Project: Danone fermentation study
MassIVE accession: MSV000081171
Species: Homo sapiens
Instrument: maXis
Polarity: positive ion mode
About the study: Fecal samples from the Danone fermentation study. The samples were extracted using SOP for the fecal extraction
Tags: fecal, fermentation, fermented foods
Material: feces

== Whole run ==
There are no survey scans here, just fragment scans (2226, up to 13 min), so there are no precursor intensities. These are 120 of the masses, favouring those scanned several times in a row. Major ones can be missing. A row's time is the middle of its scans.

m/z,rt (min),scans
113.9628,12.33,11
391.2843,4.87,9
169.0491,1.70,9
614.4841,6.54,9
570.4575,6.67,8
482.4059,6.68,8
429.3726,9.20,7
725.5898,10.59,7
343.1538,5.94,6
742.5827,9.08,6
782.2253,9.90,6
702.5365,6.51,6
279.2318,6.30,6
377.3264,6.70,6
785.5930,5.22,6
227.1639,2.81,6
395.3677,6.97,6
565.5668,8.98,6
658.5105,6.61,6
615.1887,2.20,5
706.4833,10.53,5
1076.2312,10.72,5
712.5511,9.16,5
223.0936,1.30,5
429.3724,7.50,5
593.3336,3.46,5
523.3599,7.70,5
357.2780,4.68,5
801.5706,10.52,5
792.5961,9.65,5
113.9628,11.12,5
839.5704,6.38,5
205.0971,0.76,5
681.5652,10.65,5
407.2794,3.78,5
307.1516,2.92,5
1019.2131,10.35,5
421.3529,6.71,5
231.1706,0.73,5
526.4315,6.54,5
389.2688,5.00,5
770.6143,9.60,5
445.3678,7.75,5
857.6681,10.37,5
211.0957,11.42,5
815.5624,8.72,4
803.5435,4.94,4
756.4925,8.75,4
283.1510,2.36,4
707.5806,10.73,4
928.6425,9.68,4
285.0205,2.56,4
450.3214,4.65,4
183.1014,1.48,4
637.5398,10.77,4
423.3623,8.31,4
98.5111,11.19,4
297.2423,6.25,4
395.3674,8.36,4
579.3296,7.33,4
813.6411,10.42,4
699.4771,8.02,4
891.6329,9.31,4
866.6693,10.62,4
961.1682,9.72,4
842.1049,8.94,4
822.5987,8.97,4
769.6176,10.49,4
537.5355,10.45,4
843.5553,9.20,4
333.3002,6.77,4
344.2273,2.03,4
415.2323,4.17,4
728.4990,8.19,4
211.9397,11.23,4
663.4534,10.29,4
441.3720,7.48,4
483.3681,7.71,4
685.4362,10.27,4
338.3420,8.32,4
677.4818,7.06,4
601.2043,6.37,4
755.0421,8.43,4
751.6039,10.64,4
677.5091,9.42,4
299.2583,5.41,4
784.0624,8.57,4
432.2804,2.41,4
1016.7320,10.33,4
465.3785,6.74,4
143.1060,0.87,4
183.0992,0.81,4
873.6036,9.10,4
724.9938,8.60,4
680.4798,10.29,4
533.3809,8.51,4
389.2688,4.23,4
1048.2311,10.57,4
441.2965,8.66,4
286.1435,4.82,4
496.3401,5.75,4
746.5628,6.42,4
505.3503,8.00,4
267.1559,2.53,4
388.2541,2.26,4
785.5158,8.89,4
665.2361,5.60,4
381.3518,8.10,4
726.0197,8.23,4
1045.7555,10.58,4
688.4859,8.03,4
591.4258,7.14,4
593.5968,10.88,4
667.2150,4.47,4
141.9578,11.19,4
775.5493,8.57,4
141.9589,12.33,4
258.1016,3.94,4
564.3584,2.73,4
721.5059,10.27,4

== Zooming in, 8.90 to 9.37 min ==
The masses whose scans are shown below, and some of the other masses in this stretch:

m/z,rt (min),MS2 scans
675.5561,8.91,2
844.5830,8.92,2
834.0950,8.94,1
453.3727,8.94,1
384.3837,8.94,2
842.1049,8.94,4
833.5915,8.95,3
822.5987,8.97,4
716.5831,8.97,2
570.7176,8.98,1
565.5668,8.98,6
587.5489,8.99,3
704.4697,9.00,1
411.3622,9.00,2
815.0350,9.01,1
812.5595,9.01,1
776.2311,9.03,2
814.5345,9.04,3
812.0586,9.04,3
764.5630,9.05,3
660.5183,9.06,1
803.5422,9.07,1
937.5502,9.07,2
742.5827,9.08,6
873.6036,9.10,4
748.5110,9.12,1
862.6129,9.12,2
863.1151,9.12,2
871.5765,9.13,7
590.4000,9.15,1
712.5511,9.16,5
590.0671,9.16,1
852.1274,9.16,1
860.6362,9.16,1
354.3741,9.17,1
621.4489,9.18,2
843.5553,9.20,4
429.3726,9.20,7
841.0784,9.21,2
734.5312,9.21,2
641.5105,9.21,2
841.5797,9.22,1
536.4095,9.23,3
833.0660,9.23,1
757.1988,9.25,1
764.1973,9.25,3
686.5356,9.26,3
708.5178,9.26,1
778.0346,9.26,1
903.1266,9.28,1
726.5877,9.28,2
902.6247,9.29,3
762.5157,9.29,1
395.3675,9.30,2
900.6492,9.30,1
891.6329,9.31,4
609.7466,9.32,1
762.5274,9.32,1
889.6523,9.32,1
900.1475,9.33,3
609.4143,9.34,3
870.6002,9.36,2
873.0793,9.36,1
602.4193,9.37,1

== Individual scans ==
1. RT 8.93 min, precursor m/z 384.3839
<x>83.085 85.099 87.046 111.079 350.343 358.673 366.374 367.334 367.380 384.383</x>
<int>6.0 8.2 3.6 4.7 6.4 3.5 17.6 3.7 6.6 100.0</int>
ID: Best ion formula, uncertain: C24H50NO2+.

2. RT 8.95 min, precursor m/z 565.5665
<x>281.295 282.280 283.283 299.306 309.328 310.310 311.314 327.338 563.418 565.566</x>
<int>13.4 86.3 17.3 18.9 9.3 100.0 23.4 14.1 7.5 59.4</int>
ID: Composition C36H73N2O2+; not identified further. A better scan would help confirm this.

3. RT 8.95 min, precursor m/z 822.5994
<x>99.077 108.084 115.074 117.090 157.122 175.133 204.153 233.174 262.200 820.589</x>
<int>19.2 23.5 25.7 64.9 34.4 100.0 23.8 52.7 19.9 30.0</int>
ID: Small ions: 157.122 C9H17O2+. No confident formula. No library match.

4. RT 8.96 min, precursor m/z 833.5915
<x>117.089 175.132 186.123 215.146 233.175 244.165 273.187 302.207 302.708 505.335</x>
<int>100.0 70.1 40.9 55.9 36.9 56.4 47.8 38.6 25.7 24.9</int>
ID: No confident formula. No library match.

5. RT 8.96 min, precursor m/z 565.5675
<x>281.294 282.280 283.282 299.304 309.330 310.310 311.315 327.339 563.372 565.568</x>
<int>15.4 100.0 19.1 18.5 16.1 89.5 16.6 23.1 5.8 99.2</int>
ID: Composition C36H73N2O2+; not identified further. A better scan would help confirm this.

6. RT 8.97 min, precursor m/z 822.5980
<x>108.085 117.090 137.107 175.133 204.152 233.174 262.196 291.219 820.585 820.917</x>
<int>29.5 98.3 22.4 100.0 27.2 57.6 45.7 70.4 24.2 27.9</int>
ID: Small ions: 137.107 C8H13N2+. No confident formula. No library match.

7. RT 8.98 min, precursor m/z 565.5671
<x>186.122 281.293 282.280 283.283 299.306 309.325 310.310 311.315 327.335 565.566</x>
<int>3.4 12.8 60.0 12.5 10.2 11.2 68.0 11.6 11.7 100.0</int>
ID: [M+H]+ of C36H72N2O2; probably N-[2-(hexadecanoylamino)ethyl]octadecanamide, CCCCCCCCCCCCCCCCCC(=O)NCCNC(=O)CCCCCCCCCCCCCCC or a near isomer. A better scan would help confirm this.
Peaks:
565.566 C36H73N2O2+ (precursor)
327.335 C20H43N2O+
310.310 C20H40NO+
309.325 C20H41N2+
281.293 C18H37N2+

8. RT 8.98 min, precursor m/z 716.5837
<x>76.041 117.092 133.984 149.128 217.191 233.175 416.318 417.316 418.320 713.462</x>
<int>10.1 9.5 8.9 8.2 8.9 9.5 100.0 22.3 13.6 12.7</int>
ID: Best ion formula, uncertain: C44H78NO6+. A better scan would help confirm this.

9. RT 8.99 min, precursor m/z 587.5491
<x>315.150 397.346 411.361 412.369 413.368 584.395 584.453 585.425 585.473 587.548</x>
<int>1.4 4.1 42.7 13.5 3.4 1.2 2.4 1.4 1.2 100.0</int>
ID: Comes out with scan 7, and the two masses fit one molecule, C36H72N2O2, as [M+H]+ there and [M+Na]+ here. That would make the ion C36H72N2NaO2+.

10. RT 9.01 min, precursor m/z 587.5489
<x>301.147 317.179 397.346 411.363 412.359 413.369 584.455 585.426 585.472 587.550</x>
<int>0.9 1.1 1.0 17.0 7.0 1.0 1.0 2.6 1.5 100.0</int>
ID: Comes out with scan 7, and together they fit one molecule, C36H72N2O2, as [M+H]+ there and [M+Na]+ here. So this ion is probably C36H72N2NaO2+.

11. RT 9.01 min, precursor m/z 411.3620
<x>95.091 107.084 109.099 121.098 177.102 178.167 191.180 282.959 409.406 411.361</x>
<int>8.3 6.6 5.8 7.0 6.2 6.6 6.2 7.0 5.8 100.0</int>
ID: Best ion formula, uncertain: C29H47O+. A better scan would help confirm this.

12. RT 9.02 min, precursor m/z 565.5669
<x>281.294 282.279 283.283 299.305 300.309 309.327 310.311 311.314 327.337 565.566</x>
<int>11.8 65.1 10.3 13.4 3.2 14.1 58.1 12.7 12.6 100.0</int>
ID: Composition C36H73N2O2+; not identified further.

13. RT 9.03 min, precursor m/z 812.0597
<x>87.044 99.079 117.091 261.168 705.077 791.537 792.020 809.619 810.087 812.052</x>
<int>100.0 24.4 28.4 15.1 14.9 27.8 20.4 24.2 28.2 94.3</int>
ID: Small ions: 117.091 C6H13O2+, 87.044 C4H7O2+. No confident formula. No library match.

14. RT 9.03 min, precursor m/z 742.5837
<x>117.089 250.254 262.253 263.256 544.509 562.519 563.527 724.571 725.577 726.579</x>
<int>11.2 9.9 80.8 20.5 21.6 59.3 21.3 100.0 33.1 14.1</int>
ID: C42H80NO9+; most likely C42H79NO9 as [M+H]+. No structure assigned.

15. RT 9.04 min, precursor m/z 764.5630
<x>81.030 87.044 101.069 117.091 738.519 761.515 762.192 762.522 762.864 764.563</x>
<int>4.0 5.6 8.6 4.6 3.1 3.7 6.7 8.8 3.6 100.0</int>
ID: Comes out with scan 14, and the two masses fit one molecule, C42H79NO9, as [M+H]+ there and [M+Na]+ here. So this ion is probably C42H79NNaO9+.

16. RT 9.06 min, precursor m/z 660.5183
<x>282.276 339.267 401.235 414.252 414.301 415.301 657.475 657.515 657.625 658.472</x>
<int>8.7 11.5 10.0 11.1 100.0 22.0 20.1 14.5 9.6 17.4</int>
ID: Best ion formula, uncertain: C40H70NO6+.

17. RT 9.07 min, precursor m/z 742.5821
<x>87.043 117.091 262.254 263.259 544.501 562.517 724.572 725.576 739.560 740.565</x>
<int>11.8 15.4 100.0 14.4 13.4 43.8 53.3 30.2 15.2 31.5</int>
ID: Composition C42H80NO9+; not identified further.

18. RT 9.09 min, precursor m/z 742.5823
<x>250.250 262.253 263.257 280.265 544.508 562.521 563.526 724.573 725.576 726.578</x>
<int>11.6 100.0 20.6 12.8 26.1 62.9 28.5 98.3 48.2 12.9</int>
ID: Composition C42H80NO9+; not identified further. A better scan would help confirm this.

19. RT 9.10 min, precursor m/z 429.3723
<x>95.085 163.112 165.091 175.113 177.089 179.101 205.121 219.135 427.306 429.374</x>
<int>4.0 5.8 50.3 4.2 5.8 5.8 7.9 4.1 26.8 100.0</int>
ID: Small ions: 165.091 C10H13O2+, 95.085 C7H11+. No confident formula. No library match.

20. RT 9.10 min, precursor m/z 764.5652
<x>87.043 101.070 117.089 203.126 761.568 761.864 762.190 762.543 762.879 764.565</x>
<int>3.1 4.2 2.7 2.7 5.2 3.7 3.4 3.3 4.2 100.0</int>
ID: Elutes with scan 14, and the two masses fit one molecule, C42H79NO9, as [M+H]+ there and [M+Na]+ here. So this ion is probably C42H79NNaO9+.

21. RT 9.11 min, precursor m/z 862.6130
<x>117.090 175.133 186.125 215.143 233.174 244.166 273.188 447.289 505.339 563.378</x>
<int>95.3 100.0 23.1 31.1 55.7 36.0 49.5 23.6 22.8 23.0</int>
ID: No confident formula. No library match.

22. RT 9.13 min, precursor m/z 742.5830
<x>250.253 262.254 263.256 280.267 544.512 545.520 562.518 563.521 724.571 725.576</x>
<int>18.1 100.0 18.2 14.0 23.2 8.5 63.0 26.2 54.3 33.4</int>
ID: Composition C42H80NO9+; not identified further. A better scan would help confirm this.

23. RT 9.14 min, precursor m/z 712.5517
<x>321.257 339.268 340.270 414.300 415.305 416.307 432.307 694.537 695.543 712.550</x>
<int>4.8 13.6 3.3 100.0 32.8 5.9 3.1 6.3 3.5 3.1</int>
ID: Composition C44H74NO6+; not identified further.

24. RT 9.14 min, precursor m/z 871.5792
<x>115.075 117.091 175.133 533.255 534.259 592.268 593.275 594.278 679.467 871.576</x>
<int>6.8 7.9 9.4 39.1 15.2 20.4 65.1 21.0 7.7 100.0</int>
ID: Small ions: 117.091 C6H13O2+, 115.075 C6H11O2+. No confident formula. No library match.

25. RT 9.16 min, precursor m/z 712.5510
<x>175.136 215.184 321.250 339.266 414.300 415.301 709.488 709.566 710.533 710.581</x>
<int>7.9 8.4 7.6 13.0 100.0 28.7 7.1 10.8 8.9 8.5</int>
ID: Best ion formula, uncertain: C44H74NO6+.

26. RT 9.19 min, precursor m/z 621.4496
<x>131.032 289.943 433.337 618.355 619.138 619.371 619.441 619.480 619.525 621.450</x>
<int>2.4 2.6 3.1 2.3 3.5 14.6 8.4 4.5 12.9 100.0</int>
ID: No confident formula. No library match.

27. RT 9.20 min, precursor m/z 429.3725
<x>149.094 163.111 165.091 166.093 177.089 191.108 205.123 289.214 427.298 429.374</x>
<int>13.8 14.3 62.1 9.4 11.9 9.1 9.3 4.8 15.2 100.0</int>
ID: Small ions: 165.091 C10H13O2+, 163.111 C11H15O+. Candidate ion formulas, none certain: C29H49O2+ 0.42. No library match.

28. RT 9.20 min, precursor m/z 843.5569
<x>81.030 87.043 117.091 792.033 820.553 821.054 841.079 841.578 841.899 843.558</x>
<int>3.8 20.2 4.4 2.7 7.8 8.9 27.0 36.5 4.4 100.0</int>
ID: Small ions: 117.091 C6H13O2+, 87.043 C4H7O2+. No confident formula. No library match.

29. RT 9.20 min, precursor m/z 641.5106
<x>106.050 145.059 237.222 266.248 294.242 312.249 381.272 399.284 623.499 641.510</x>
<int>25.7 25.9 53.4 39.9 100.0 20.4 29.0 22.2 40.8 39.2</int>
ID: C36H69N2O7+; most likely C36H68N2O7 as [M+H]+. No structure assigned. A better scan would help confirm this.
Peaks:
641.510 C36H69N2O7+ (precursor)
623.499 C36H67N2O6+
399.284 C21H39N2O5+
381.272 C21H37N2O4+
294.242 C18H32NO2+
106.050 C3H8NO3+
Structure candidates for C36H68N2O7 [M+H]+, most likely first:
CC(C)CCCCCCCCCCCC(=O)OC(CCCCCCCCCCC(C)C)CC(=O)NCC(=O)NC(CO)C(=O)O, p=0.14
NAGlySer 15:0/16:0, CCCCCCCCCCCCCCC(=O)OC(CCCCCCCC)CCCCCCC(=O)NCC(=O)NC(CO)C(=O)O, p=0.12
Topostin D (D640), CCCCCCCCCCCCCC(CC(=O)NCC(=O)NC(CO)C(=O)O)OC(=O)CCCCCCCCCCCC(C)C, p=0.12
CCCCCCCCCCCCCC(=O)OC(CCCCCCCC)CCCCCCCC(=O)NCC(=O)NC(CO)C(=O)O, p=0.05
other, p=0.57

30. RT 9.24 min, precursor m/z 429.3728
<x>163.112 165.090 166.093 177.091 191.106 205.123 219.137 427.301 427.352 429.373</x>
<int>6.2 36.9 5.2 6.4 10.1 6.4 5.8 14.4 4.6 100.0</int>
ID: Composition C29H49O2+; not identified further. A better scan would help confirm this.
Peaks:
429.373 C29H49O2+ (precursor)
219.137 C14H19O2+
191.106 C12H15O2+
177.091 C11H13O2+
165.090 C10H13O2+
163.112 C11H15O+

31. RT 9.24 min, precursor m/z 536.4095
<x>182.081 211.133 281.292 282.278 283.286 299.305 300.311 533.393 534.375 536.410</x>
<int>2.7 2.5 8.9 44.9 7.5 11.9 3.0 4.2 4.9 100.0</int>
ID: Best ion formula, uncertain: C35H54NO3+.
Peaks:
536.410 C35H54NO3+ (precursor)
282.278 C18H36NO+
211.133 C12H19O3+
182.081 C9H12NO3+

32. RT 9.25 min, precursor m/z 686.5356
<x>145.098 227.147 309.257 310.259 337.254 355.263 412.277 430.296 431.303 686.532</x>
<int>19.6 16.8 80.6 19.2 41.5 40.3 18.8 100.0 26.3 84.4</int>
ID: Best ion formula, uncertain: C42H72NO6+.

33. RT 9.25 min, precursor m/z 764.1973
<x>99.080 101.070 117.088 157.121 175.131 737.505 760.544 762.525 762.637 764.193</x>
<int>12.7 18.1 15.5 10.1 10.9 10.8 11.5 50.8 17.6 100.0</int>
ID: Small ions: 101.070 C4H9N2O+, 99.080 C6H11O+. No confident formula. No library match.

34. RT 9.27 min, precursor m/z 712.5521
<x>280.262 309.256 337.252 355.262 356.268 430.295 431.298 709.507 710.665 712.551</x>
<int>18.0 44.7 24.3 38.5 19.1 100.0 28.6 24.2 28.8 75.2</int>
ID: Best ion formula, uncertain: C44H74NO6+.

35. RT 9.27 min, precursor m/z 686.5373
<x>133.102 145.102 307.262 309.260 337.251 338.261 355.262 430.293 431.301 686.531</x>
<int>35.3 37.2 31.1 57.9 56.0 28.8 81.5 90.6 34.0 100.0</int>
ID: Composition C42H72NO6+; not identified further. A better scan would help confirm this.

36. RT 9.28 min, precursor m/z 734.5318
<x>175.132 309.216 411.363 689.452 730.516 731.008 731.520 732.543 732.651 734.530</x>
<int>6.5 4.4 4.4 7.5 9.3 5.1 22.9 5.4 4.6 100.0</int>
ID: Best ion formula, uncertain: C44H73NNaO6+. This ion alone may not settle the call.

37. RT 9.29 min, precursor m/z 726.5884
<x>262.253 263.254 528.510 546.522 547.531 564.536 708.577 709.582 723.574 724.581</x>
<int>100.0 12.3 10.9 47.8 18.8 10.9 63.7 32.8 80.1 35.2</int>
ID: Tentatively the lipid HexCer 36:2;O2 (C42H79NO8, [M+H]+).
Peaks:
709.582 C42H79NO7+•
546.522 C36H68NO2+
528.510 C36H66NO+
262.253 C18H32N+

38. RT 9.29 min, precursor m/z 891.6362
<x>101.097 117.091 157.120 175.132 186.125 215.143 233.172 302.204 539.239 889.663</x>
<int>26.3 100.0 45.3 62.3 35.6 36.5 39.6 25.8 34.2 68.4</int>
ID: Small ions: 117.091 C6H13O2+. No confident formula. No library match.

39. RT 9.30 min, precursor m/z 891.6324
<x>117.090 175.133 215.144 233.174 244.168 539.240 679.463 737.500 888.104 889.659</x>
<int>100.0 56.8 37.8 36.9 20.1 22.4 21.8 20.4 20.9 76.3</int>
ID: Small ions: 117.090 C6H13O2+. No confident formula. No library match.

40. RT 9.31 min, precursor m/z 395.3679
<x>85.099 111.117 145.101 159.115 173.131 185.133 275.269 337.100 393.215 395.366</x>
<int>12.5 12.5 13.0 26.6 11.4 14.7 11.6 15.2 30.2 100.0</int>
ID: Best ion formula, uncertain: C29H47+. A better scan would help confirm this.

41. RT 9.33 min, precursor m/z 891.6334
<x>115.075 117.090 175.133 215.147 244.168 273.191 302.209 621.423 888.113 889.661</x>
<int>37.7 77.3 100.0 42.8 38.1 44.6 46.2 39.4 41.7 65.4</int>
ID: Small ions: 115.075 C6H11O2+. No confident formula. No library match.

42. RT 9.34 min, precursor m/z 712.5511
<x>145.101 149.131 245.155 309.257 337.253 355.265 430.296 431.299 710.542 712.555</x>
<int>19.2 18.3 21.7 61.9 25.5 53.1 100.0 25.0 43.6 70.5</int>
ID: Small ions: 149.131 C11H17+, 145.101 C11H13+. No confident formula. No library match.

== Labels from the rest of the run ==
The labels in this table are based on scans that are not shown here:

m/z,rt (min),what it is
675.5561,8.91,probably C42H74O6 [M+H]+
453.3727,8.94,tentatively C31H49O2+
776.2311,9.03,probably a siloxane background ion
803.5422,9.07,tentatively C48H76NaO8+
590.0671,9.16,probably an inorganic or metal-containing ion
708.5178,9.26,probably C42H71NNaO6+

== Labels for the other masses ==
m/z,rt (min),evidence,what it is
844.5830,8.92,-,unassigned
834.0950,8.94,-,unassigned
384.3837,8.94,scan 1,tentatively C24H50NO2+
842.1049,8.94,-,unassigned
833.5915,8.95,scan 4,unassigned
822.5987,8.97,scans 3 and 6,unassigned
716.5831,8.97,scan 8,tentatively C44H78NO6+
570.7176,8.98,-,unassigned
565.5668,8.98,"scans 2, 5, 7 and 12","likely N-[2-(hexadecanoylamino)ethyl]octadecanamide or an isomer, C36H72N2O2 [M+H]+, usually a lab contaminant"
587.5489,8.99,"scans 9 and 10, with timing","probably [M+Na]+ of the molecule that gives 565.5668 (likely N-[2-(hexadecanoylamino)ethyl]octadecanamide or an isomer), usually a lab contaminant"
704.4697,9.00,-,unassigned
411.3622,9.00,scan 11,tentatively C29H47O+
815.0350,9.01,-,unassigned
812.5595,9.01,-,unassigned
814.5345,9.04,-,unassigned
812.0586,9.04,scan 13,unassigned
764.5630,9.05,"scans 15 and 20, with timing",probably [M+Na]+ of the molecule that gives 742.5827 (C42H79NO9)
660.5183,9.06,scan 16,tentatively C40H70NO6+
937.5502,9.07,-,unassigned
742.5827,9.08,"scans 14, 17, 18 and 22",probably C42H79NO9 [M+H]+
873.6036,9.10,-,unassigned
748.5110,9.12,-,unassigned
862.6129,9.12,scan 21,unassigned
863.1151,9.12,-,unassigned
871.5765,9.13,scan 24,unassigned
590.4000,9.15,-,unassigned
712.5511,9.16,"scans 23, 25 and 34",probably C44H74NO6+
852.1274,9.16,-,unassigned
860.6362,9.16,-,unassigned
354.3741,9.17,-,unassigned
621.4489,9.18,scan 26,unassigned
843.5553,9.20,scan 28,unassigned
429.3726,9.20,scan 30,probably C29H49O2+
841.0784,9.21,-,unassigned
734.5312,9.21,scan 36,tentatively C44H73NNaO6+
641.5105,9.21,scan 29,probably C36H68N2O7 [M+H]+
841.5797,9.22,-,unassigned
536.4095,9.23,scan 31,tentatively C35H54NO3+
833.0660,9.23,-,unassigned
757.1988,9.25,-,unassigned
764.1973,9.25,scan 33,unassigned
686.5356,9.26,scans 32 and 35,tentatively C42H72NO6+
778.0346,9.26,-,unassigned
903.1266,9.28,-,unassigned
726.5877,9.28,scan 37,"tentatively HexCer 36:2;O2, C42H79NO8 [M+H]+"
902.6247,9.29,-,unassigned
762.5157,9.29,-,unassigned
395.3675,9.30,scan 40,tentatively C29H47+
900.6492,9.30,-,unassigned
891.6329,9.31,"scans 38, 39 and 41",unassigned
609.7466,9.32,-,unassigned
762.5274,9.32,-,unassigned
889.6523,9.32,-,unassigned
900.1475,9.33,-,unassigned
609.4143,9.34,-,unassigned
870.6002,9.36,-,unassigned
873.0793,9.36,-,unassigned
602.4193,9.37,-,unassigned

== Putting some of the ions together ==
- At 8.98 min, 2 masses probably come from one molecule, likely N-[2-(hexadecanoylamino)ethyl]octadecanamide or an isomer (C36H72N2O2), usually a lab contaminant: 565.5668 [M+H]+ and 587.5489 [M+Na]+.
- At 9.08 min, 2 masses probably come from one molecule, C42H79NO9: 742.5827 [M+H]+ and 764.5630 [M+Na]+.